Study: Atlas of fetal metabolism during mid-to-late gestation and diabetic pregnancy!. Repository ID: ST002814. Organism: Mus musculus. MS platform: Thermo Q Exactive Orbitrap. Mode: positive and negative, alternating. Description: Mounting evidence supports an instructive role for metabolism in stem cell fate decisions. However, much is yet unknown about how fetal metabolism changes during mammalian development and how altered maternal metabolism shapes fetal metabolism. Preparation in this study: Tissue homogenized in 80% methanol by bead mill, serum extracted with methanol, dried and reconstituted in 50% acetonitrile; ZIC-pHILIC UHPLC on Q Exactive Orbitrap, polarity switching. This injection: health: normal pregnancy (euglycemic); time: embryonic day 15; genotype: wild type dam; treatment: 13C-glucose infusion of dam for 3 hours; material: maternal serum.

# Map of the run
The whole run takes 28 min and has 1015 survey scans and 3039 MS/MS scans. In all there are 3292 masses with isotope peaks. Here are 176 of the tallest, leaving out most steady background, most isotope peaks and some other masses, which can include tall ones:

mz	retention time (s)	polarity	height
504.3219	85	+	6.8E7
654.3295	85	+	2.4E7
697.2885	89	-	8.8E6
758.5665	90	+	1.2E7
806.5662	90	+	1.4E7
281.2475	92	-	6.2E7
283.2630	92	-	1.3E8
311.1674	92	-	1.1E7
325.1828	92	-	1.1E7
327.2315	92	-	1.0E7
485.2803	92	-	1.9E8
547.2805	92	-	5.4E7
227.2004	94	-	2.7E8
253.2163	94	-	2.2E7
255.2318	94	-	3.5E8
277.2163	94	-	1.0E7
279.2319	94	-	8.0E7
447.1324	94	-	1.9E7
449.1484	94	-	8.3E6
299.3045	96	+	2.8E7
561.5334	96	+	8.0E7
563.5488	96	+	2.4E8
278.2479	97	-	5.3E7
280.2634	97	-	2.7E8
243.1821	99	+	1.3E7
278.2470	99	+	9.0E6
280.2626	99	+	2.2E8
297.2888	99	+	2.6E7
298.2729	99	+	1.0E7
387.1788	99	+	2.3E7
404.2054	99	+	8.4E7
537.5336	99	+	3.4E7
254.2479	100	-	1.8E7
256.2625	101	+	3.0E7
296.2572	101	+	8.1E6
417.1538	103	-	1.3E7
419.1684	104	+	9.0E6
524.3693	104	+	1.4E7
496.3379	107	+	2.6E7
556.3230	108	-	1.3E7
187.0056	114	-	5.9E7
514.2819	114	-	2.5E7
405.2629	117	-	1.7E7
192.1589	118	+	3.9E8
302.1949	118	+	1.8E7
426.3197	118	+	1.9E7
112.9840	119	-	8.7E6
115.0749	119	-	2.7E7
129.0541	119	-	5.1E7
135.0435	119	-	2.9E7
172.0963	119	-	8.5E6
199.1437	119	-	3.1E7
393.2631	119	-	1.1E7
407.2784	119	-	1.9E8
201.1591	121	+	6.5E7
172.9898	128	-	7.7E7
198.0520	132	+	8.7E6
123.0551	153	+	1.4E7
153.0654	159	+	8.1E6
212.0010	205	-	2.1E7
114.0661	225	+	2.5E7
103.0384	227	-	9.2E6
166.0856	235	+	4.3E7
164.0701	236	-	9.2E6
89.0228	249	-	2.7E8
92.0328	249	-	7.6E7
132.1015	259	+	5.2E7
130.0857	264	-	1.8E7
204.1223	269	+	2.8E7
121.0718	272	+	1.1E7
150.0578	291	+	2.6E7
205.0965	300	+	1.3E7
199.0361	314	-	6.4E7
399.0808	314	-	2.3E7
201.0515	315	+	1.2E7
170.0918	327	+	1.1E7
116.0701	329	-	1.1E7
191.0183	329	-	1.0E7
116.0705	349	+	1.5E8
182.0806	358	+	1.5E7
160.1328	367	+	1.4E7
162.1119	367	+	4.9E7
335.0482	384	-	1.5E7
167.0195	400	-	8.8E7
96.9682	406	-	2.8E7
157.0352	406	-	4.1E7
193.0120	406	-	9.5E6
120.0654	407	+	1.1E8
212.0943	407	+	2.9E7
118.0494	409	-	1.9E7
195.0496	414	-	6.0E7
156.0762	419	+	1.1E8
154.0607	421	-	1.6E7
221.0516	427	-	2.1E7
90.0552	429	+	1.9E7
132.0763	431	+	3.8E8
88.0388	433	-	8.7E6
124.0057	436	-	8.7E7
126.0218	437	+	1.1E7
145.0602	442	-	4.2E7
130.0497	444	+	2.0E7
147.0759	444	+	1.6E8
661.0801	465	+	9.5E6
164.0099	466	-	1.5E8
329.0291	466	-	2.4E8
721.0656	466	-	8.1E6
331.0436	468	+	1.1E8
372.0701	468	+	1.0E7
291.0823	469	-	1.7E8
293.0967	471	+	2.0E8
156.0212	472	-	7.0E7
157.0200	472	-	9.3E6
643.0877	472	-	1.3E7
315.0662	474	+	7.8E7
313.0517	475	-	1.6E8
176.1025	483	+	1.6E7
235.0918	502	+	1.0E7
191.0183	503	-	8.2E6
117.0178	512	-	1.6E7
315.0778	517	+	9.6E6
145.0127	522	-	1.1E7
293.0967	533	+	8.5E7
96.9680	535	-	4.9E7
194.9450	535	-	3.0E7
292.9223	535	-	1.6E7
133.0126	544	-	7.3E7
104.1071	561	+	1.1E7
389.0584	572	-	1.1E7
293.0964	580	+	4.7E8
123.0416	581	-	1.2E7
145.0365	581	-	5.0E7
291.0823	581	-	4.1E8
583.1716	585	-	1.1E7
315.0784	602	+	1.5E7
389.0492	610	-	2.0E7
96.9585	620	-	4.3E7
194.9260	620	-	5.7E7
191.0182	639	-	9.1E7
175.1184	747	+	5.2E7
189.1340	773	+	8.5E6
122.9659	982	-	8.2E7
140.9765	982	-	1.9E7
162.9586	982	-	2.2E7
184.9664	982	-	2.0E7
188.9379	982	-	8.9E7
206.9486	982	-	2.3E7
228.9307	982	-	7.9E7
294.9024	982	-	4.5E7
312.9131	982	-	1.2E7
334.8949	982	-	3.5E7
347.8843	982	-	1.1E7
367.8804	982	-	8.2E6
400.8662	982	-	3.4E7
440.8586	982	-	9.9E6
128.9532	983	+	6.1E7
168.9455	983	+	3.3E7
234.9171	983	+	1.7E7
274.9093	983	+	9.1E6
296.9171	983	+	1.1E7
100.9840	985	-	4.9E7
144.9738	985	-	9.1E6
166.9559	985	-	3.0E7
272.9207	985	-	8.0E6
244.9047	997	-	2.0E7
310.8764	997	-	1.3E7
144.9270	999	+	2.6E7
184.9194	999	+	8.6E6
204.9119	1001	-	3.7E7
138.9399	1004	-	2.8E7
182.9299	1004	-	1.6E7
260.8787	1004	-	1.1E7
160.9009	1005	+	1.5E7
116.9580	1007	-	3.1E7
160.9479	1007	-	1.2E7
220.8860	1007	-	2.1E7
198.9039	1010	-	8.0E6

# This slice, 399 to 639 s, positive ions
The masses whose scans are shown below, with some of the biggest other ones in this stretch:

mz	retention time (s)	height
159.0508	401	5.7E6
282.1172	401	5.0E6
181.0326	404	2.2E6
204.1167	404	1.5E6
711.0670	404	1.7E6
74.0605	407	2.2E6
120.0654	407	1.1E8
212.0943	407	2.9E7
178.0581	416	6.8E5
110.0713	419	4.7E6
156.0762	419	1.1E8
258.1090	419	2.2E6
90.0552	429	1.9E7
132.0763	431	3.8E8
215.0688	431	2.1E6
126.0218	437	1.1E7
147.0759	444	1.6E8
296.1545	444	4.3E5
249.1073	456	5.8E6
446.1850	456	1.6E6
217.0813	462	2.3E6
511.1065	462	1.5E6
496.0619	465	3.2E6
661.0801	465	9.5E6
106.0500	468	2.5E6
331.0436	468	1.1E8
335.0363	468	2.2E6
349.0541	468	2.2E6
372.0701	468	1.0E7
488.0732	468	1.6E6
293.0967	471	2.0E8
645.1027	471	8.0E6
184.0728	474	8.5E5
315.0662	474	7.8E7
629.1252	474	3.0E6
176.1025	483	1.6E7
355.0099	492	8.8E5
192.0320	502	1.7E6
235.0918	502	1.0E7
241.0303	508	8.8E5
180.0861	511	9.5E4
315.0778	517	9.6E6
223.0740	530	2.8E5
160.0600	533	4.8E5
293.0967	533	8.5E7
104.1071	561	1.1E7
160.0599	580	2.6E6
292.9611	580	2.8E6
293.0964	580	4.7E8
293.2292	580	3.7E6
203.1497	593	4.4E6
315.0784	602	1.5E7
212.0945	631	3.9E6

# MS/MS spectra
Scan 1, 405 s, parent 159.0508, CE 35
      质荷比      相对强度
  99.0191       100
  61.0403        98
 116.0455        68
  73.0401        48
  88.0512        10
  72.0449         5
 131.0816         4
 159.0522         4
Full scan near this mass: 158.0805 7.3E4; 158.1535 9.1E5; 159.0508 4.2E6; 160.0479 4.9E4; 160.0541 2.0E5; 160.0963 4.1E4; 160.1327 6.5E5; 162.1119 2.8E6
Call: Putatively Allantoin (C4H6N4O3, [M+H]+): O=C(N)NC1NC(=O)NC1=O The isomer allantonin (NC(=O)Nc1[nH]c(=O)[nH]c1O) fits about as well. Class: Organoheterocyclic compounds > Azoles.
Assigned peaks:
m/z 72.0449 C3H6NO+ loss of CHN3O2
m/z 73.0401 C2H5N2O+ loss of C2H2N2O2
m/z 99.0191 C3H3N2O2+ loss of CH4N2O
m/z 116.0455 C3H6N3O2+ loss of HNCO
m/z 159.0522 precursor

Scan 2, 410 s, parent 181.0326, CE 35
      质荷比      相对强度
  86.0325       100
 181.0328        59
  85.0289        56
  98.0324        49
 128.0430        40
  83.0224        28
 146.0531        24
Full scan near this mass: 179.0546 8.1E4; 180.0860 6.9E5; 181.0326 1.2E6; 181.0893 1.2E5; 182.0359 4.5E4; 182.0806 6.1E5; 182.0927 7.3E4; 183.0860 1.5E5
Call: Appears at about the same time as scan 1, and together they fit one molecule, C4H6N4O3, as [M+H]+ there and [M+Na]+ here. So this ion is probably C4H6N4NaO3+.

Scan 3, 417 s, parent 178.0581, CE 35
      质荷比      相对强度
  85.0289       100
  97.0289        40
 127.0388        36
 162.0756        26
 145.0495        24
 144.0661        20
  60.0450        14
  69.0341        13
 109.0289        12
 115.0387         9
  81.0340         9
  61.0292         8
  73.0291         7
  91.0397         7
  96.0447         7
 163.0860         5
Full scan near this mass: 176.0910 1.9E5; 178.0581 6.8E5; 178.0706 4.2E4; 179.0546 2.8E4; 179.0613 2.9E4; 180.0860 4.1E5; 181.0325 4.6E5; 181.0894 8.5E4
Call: Small ions: 115.0387 C5H7O3+, 109.0289 C6H5O2+, 97.0289 C5H5O2+, 96.0447 C5H6NO+, 85.0289 C4H5O2+, 81.0340 C5H5O+, 73.0291 C3H5O2+, 69.0341 C4H5O+, 61.0292 C2H5O2+, 60.0450 C2H6NO+. Formula: undetermined. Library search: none.

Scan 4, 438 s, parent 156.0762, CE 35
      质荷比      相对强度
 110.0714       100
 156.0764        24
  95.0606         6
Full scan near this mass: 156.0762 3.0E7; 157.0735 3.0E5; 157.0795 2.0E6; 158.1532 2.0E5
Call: C6H9N3O2, seen as [M+H]+; assigned to histidine, NC(Cc1c[nH]cn1)C(=O)O. (p = 0.91). Likely class: Carboxylic acids and derivatives.
Assigned peaks:
m/z 95.0606 C5H7N2+ loss of CH3NO2
m/z 110.0714 C5H8N3+ histidine immonium
m/z 156.0764 precursor
Candidates for C6H9N3O2 [M+H]+, with the chance of each:
histidine, NC(Cc1c[nH]cn1)C(=O)O, p=0.91
other, p=0.09

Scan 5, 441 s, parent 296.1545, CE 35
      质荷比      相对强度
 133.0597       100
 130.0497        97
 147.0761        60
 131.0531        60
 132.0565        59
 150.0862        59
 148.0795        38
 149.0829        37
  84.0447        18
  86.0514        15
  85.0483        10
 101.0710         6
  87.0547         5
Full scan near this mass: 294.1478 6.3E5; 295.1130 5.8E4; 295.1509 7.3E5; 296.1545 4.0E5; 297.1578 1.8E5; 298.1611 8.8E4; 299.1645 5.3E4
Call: Small ions: 147.0761 C5H11N2O3+, 101.0710 C4H9N2O+, 84.0447 C4H6NO+. Often a marker: 84.0447 (glutamate or glutamine fragment); isomers are possible. Formula: undetermined. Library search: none.

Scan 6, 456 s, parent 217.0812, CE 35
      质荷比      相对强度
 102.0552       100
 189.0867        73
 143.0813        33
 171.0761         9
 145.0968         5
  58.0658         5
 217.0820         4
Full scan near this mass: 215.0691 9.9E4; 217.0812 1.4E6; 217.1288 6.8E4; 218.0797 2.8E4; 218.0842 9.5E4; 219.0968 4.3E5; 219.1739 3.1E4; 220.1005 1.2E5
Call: Likely formula C8H12N2O5 ([M+H]+, ion C8H13N2O5+). (p = 0.88). Likely class: Carboxylic acids and derivatives.
Assigned peaks:
m/z 58.0658 C3H8N+ loss of C5H5NO5
m/z 102.0552 C4H8NO2+ loss of C4H5NO3
m/z 143.0813 C6H11N2O2+ loss of C2H2O3
m/z 145.0968 C6H13N2O2+ loss of C2O3
m/z 171.0761 C7H11N2O3+ loss of CH2O2
m/z 189.0867 C7H13N2O4+ loss of CO
m/z 217.0820 precursor
Candidates, with the chance of each:
2-[4-(carboxymethyl)-3-oxopiperazin-1-yl]acetic acid, O=C(O)CN1CCN(CC(=O)O)C(=O)C1 as [M+H]+, p=0.19
Ethylenediaminetriacetic acid, O=C(O)CNCCN(CC(=O)O)CC(=O)O as [M+H-H2O]+, p=0.13
CC(C(=O)O)N1CC(C(=O)O)NCC1=O as [M+H]+ (in silico), p=0.03
other, p=0.65

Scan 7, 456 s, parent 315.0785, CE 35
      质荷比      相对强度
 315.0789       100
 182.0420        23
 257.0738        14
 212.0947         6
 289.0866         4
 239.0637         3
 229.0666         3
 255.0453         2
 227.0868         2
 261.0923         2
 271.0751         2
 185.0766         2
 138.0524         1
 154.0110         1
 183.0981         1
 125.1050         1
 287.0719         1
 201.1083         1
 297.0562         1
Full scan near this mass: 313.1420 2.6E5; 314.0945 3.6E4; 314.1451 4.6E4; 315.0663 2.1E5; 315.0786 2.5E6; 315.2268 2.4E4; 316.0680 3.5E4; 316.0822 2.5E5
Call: Level 3: C10H16N2O8 | [M+Na]+ | EDTA or isomer | O=C(O)CN(CCN(CC(=O)O)CC(=O)O)CC(=O)O. Class: Organic acids and derivatives > Carboxylic acids and derivatives.
Assigned peaks:
m/z 138.0524 C5H9NNaO2+ loss of C5H7NO6
m/z 154.0110 C4H5NNaO4+ loss of C6H11NO4
m/z 182.0420 C6H9NNaO4+ loss of C4H7NO4
m/z 239.0637 C8H12N2NaO5+ loss of C2H4O3
m/z 257.0738 C8H14N2NaO6+ loss of C2H2O2
m/z 315.0789 precursor

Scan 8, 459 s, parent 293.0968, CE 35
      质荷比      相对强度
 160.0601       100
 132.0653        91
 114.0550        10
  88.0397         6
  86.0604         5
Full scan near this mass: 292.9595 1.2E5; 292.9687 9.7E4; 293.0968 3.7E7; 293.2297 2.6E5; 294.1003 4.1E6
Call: [M+H]+ of EDTA (C10H16N2O8); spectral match. O=C(O)CN(CCN(CC(=O)O)CC(=O)O)CC(=O)O No standard was run, so an isomer is possible. Compound class: Organic acids and derivatives / Carboxylic acids and derivatives.
Assigned peaks:
m/z 86.0604 C4H8NO+
m/z 88.0397 C3H6NO2+
m/z 114.0550 C5H8NO2+ loss of C5H9NO6
m/z 132.0653 C5H10NO3+ loss of C5H7NO5
m/z 160.0601 C6H10NO4+ loss of C4H7NO4

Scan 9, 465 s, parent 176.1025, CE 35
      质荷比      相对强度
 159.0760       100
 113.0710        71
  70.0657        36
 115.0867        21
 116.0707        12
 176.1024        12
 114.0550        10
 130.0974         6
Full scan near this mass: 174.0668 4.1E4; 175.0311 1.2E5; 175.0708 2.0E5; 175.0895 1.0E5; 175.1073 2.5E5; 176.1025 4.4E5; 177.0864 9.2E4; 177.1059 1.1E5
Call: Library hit: Citrulline; C6H13N3O3; [M+H]+; NC(=O)NCCCC(N)C(=O)O. (Organic acids and derivatives > Carboxylic acids and derivatives).
Assigned peaks:
m/z 70.0657 C4H8N+ loss of C2H6N2O3
m/z 113.0710 C5H9N2O+ loss of CH5NO2
m/z 114.0550 C5H8NO2+ loss of CH6N2O
m/z 115.0867 C5H11N2O+ loss of CH3NO2
m/z 116.0707 C5H10NO2+ loss of CH4N2O
m/z 130.0974 C5H12N3O+ loss of CH2O2
m/z 159.0760 C6H11N2O3+ loss of NH3
m/z 176.1024 precursor

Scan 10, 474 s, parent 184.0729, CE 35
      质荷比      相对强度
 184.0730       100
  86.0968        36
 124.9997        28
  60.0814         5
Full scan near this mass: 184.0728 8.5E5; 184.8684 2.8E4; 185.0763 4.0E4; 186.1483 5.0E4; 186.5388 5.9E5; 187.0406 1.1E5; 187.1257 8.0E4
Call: Ion formula C5H15NO4P+; adduct and structure open. (p = 1.00).
Assigned peaks:
m/z 60.0814 C3H10N+ loss of C2H5O4P
m/z 86.0968 C5H12N+ loss of H3PO4
m/z 124.9997 C2H6O4P+ loss of C3H9N
m/z 184.0730 precursor

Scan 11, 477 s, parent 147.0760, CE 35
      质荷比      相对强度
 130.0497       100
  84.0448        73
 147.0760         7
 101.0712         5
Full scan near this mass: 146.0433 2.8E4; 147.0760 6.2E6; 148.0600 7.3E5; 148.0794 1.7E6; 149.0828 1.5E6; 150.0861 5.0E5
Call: Neutral formula C5H10N2O3 ([M+H]+); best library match Glutamine, SMILES NC(=O)CCC(N)C(=O)O. Regioisomers cannot be ruled out by MS2. Class: Organic acids and derivatives / Carboxylic acids and derivatives.
Assigned peaks:
m/z 84.0448 C4H6NO+ loss of CH5NO2
m/z 101.0712 C4H9N2O+ loss of CH2O2
m/z 130.0497 C5H8NO3+ loss of NH3
m/z 147.0760 precursor

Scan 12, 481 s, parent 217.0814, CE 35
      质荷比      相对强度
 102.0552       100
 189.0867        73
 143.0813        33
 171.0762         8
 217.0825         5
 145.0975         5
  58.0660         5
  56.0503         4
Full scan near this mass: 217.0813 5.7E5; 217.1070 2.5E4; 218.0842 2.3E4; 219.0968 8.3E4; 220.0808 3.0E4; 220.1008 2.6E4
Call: Likely formula C8H12N2O5 ([M+H]+, ion C8H13N2O5+). (p = 0.89). Likely class: Carboxylic acids and derivatives.
Assigned peaks:
m/z 56.0503 C3H6N+ loss of C5H7NO5
m/z 58.0660 C3H8N+ loss of C5H5NO5
m/z 102.0552 C4H8NO2+ loss of C4H5NO3
m/z 143.0813 C6H11N2O2+ loss of C2H2O3
m/z 145.0975 C6H13N2O2+ loss of C2O3
m/z 171.0762 C7H11N2O3+ loss of CH2O2
m/z 189.0867 C7H13N2O4+ loss of CO
m/z 217.0825 precursor
Candidates, with the chance of each:
2-[4-(carboxymethyl)-3-oxopiperazin-1-yl]acetic acid, O=C(O)CN1CCN(CC(=O)O)C(=O)C1 as [M+H]+, p=0.19
Ethylenediaminetriacetic acid, O=C(O)CNCCN(CC(=O)O)CC(=O)O as [M+H-H2O]+, p=0.13
CC(C(=O)O)N1CC(C(=O)O)NCC1=O as [M+H]+ (in silico), p=0.03
other, p=0.65

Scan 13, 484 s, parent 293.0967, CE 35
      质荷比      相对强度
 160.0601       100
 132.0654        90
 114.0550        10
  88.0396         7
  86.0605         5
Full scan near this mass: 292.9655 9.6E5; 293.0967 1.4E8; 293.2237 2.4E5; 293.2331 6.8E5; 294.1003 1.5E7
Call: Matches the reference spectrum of EDTA. Formula C10H16N2O8, ion [M+H]+, structure O=C(O)CN(CCN(CC(=O)O)CC(=O)O)CC(=O)O. Compound class: Carboxylic acids and derivatives.
Assigned peaks:
m/z 86.0605 C4H8NO+
m/z 88.0396 C3H6NO2+
m/z 114.0550 C5H8NO2+ loss of C5H9NO6
m/z 132.0654 C5H10NO3+ loss of C5H7NO5
m/z 160.0601 C6H10NO4+ loss of C4H7NO4

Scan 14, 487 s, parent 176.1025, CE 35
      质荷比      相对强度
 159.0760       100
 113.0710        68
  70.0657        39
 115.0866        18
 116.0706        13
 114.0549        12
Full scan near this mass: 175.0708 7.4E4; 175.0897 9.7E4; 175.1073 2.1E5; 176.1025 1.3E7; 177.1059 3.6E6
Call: Putatively Citrulline (C6H13N3O3, [M+H]+): C(CCNC(N)=O)C(N)C(=O)O Isomers are not excluded. Class: Organic acids and derivatives > Carboxylic acids and derivatives.
Assigned peaks:
m/z 70.0657 C4H8N+ loss of C2H6N2O3
m/z 113.0710 C5H9N2O+ loss of CH5NO2
m/z 114.0549 C5H8NO2+ loss of CH6N2O
m/z 115.0866 C5H11N2O+ loss of CH3NO2
m/z 116.0706 C5H10NO2+ loss of CH4N2O
m/z 159.0760 C6H11N2O3+ loss of NH3

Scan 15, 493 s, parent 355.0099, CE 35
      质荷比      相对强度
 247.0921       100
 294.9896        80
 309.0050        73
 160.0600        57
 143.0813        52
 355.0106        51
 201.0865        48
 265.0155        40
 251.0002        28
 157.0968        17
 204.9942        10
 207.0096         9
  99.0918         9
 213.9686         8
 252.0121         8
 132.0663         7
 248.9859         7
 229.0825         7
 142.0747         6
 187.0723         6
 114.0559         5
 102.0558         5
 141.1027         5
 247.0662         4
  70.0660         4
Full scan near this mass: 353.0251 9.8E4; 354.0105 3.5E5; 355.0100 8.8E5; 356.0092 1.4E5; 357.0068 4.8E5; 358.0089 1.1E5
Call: Mass differences fit CH2O2 to 309.0050, C2H4O2 to 294.9896. Small ions: 143.0813 C6H11N2O2+, 132.0663 C5H10NO3+, 99.0918 C5H11N2+. Formula: undetermined. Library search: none.

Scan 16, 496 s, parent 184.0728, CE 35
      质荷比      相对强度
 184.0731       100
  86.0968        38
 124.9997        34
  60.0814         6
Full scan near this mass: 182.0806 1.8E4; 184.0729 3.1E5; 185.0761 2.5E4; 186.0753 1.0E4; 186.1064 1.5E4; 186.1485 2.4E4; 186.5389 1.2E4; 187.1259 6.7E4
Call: C5H15NO4P, seen as [M]+; assigned to Phosphocholine, C[N+](C)(C)CCOP(=O)([O-])O. (p = 0.96).
Assigned peaks:
m/z 60.0814 C3H10N+ protonated trimethylamine
m/z 86.0968 C5H12N+ loss of H3PO4
m/z 124.9997 C2H6O4P+ loss of C3H9N
m/z 184.0731 precursor
Candidates for C5H14NO4P [M]+, with the chance of each:
Phosphocholine, C[N+](C)(C)CCOP(=O)([O-])O, p=0.96
other, p=0.04

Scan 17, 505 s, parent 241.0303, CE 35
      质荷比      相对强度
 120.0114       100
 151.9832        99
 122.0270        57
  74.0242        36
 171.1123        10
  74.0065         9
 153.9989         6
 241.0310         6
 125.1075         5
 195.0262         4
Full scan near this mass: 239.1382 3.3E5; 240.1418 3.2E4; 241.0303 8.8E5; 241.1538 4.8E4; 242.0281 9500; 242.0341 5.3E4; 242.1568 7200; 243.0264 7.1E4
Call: Neutral formula C6H12N2O4S2 ([M+H]+); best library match Cystine, SMILES C(SSCC(N)C(=O)O)C(N)C(=O)O. Stereochemistry is not determined. Class: Carboxylic acids and derivatives.
Assigned peaks:
m/z 74.0065 C2H4NS+ loss of C4H9NO4S
m/z 74.0242 C2H4NO2+ loss of C4H9NO2S2
m/z 120.0114 C3H6NO2S+ loss of C3H7NO2S
m/z 122.0270 C3H8NO2S+ loss of C3H5NO2S
m/z 151.9832 C3H6NO2S2+ loss of C3H7NO2
m/z 153.9989 C3H8NO2S2+ loss of C3H5NO2
m/z 195.0262 C5H11N2O2S2+ loss of CH2O2
m/z 241.0310 precursor

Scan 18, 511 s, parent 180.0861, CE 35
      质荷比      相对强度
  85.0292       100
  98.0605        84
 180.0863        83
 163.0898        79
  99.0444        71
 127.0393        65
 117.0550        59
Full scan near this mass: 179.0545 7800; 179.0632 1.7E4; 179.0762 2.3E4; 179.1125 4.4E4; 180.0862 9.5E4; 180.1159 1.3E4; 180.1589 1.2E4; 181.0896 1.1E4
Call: Ion formula C6H14NO5+; adduct and structure open. (p = 0.99).
Assigned peaks:
m/z 85.0292 C4H5O2+
m/z 98.0605 C5H8NO+
m/z 99.0444 C5H7O2+
m/z 117.0550 C5H9O3+ loss of CH5NO2
m/z 127.0393 C6H7O3+ loss of 2 H2O + NH3
m/z 180.0863 precursor

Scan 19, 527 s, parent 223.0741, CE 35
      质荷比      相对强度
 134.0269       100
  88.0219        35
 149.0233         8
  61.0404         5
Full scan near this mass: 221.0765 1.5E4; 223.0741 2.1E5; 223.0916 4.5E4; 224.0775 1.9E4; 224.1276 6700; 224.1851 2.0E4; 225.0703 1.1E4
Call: C7H14N2O4S, seen as [M+H]+; assigned to Cystathionine, NC(CCSCC(N)C(=O)O)C(=O)O. (p = 0.90). Likely class: Carboxylic acids and derivatives.
Assigned peaks:
m/z 88.0219 C3H6NS+ loss of C4H9NO4
m/z 134.0269 C4H8NO2S+ loss of C3H7NO2
Candidates for C7H14N2O4S [M+H]+, with the chance of each:
Cystathionine, NC(CCSCC(N)C(=O)O)C(=O)O, p=0.90
other, p=0.10

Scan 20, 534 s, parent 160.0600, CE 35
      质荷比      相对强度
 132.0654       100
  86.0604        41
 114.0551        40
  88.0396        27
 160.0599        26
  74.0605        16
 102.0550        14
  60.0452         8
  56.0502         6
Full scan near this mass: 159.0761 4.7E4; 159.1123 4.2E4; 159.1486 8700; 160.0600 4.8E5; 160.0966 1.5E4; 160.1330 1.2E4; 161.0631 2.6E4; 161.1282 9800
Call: Ion formula C6H10NO4+; adduct and structure open. (p = 1.00). Likely class: Carboxylic acids and derivatives. Possibly formed in the source.
Assigned peaks:
m/z 56.0502 C3H6N+ loss of C3H4O4
m/z 60.0452 C2H6NO+ loss of C4H4O3
m/z 74.0605 C3H8NO+ loss of C3H2O3
m/z 86.0604 C4H8NO+ loss of C2H2O3
m/z 88.0396 C3H6NO2+ loss of C3H4O2
m/z 102.0550 C4H8NO2+ loss of C2H2O2
m/z 114.0551 C5H8NO2+ loss of CH2O2
m/z 132.0654 C5H10NO3+ loss of CO
m/z 160.0599 precursor

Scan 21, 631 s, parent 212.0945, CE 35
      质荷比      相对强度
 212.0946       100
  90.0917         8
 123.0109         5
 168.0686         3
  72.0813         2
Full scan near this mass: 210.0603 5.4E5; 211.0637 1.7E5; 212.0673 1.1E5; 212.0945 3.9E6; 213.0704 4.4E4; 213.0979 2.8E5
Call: Ion formula C7H18NO4S+; adduct and structure open. (p = 1.00). Likely class: Organic sulfonic acids and derivatives.
Assigned peaks:
m/z 72.0813 C4H10N+ loss of C3H8O4S
m/z 90.0917 C4H12NO+ loss of C3H6O3S
m/z 123.0109 C3H7O3S+ loss of C4H11NO
m/z 168.0686 C5H14NO3S+ loss of C2H4O
m/z 212.0946 precursor

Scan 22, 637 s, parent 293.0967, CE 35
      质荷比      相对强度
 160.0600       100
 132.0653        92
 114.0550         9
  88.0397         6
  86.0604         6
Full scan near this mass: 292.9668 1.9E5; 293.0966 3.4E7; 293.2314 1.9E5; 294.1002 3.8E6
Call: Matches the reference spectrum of EDTA. Formula C10H16N2O8, ion [M+H]+, structure O=C(O)CN(CCN(CC(=O)O)CC(=O)O)CC(=O)O. Compound class: Carboxylic acids and derivatives.
Assigned peaks:
m/z 86.0604 C4H8NO+
m/z 88.0397 C3H6NO2+
m/z 114.0550 C5H8NO2+ loss of C5H9NO6
m/z 132.0653 C5H10NO3+ loss of C5H7NO5
m/z 160.0600 C6H10NO4+ loss of C4H7NO4

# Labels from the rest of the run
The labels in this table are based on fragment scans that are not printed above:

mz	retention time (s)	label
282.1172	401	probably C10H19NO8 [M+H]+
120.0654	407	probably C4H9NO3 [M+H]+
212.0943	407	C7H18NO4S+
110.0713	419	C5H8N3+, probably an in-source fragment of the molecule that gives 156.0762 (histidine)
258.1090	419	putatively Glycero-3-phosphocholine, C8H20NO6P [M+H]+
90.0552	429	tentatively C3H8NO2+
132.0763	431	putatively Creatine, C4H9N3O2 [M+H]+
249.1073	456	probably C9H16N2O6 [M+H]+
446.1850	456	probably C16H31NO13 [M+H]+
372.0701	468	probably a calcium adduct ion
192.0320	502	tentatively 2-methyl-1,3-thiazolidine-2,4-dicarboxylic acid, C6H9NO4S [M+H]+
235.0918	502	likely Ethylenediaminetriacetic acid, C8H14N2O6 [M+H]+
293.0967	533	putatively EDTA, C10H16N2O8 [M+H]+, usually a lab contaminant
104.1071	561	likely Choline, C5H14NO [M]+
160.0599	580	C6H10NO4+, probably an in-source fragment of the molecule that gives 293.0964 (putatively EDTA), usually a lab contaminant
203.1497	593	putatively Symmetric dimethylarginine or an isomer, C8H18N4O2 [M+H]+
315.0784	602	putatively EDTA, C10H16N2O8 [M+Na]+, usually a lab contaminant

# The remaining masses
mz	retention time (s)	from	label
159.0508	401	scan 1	putatively Allantoin or an isomer, C4H6N4O3 [M+H]+
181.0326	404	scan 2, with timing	probably [M+Na]+ of the molecule that gives 159.0508 (putatively Allantoin or an isomer)
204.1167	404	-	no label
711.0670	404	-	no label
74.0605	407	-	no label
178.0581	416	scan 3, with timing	probably [M+Na]+ of the molecule that gives 156.0762 (histidine)
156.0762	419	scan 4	histidine, C6H9N3O2 [M+H]+
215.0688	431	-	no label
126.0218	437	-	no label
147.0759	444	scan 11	putatively Glutamine, C5H10N2O3 [M+H]+
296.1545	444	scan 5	no label
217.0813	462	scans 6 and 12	probably C8H12N2O5 [M+H]+
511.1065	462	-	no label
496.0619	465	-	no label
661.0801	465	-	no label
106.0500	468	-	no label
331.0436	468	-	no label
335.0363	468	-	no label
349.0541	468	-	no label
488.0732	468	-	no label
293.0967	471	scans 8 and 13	putatively EDTA, C10H16N2O8 [M+H]+, usually a lab contaminant
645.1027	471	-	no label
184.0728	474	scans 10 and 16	Phosphocholine, C5H15NO4P [M]+
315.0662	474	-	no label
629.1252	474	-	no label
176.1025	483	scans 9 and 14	putatively Citrulline, C6H13N3O3 [M+H]+
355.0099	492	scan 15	no label
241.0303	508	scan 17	putatively Cystine, C6H12N2O4S2 [M+H]+
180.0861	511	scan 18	C6H14NO5+
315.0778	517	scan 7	tentatively EDTA or an isomer, C10H16N2O8 [M+Na]+, usually a lab contaminant
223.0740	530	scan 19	Cystathionine, C7H14N2O4S [M+H]+
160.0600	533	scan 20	C6H10NO4+
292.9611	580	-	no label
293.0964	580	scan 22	putatively EDTA, C10H16N2O8 [M+H]+, usually a lab contaminant
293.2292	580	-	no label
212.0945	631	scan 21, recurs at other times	C7H18NO4S+ (perhaps background, or a peak's tail)

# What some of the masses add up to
- At 401 s, 2 masses probably come from one molecule, putatively Allantoin or an isomer (C4H6N4O3): 159.0508 [M+H]+ and 181.0326 [M+Na]+.
- At 419 s, 3 masses probably come from one molecule, histidine (C6H9N3O2): 156.0762 [M+H]+, 178.0581 [M+Na]+ and 110.0713 fragment.
- At 580 s, 2 masses probably come from one molecule, putatively EDTA (C10H16N2O8), usually a lab contaminant: 293.0964 [M+H]+ and 160.0599 fragment.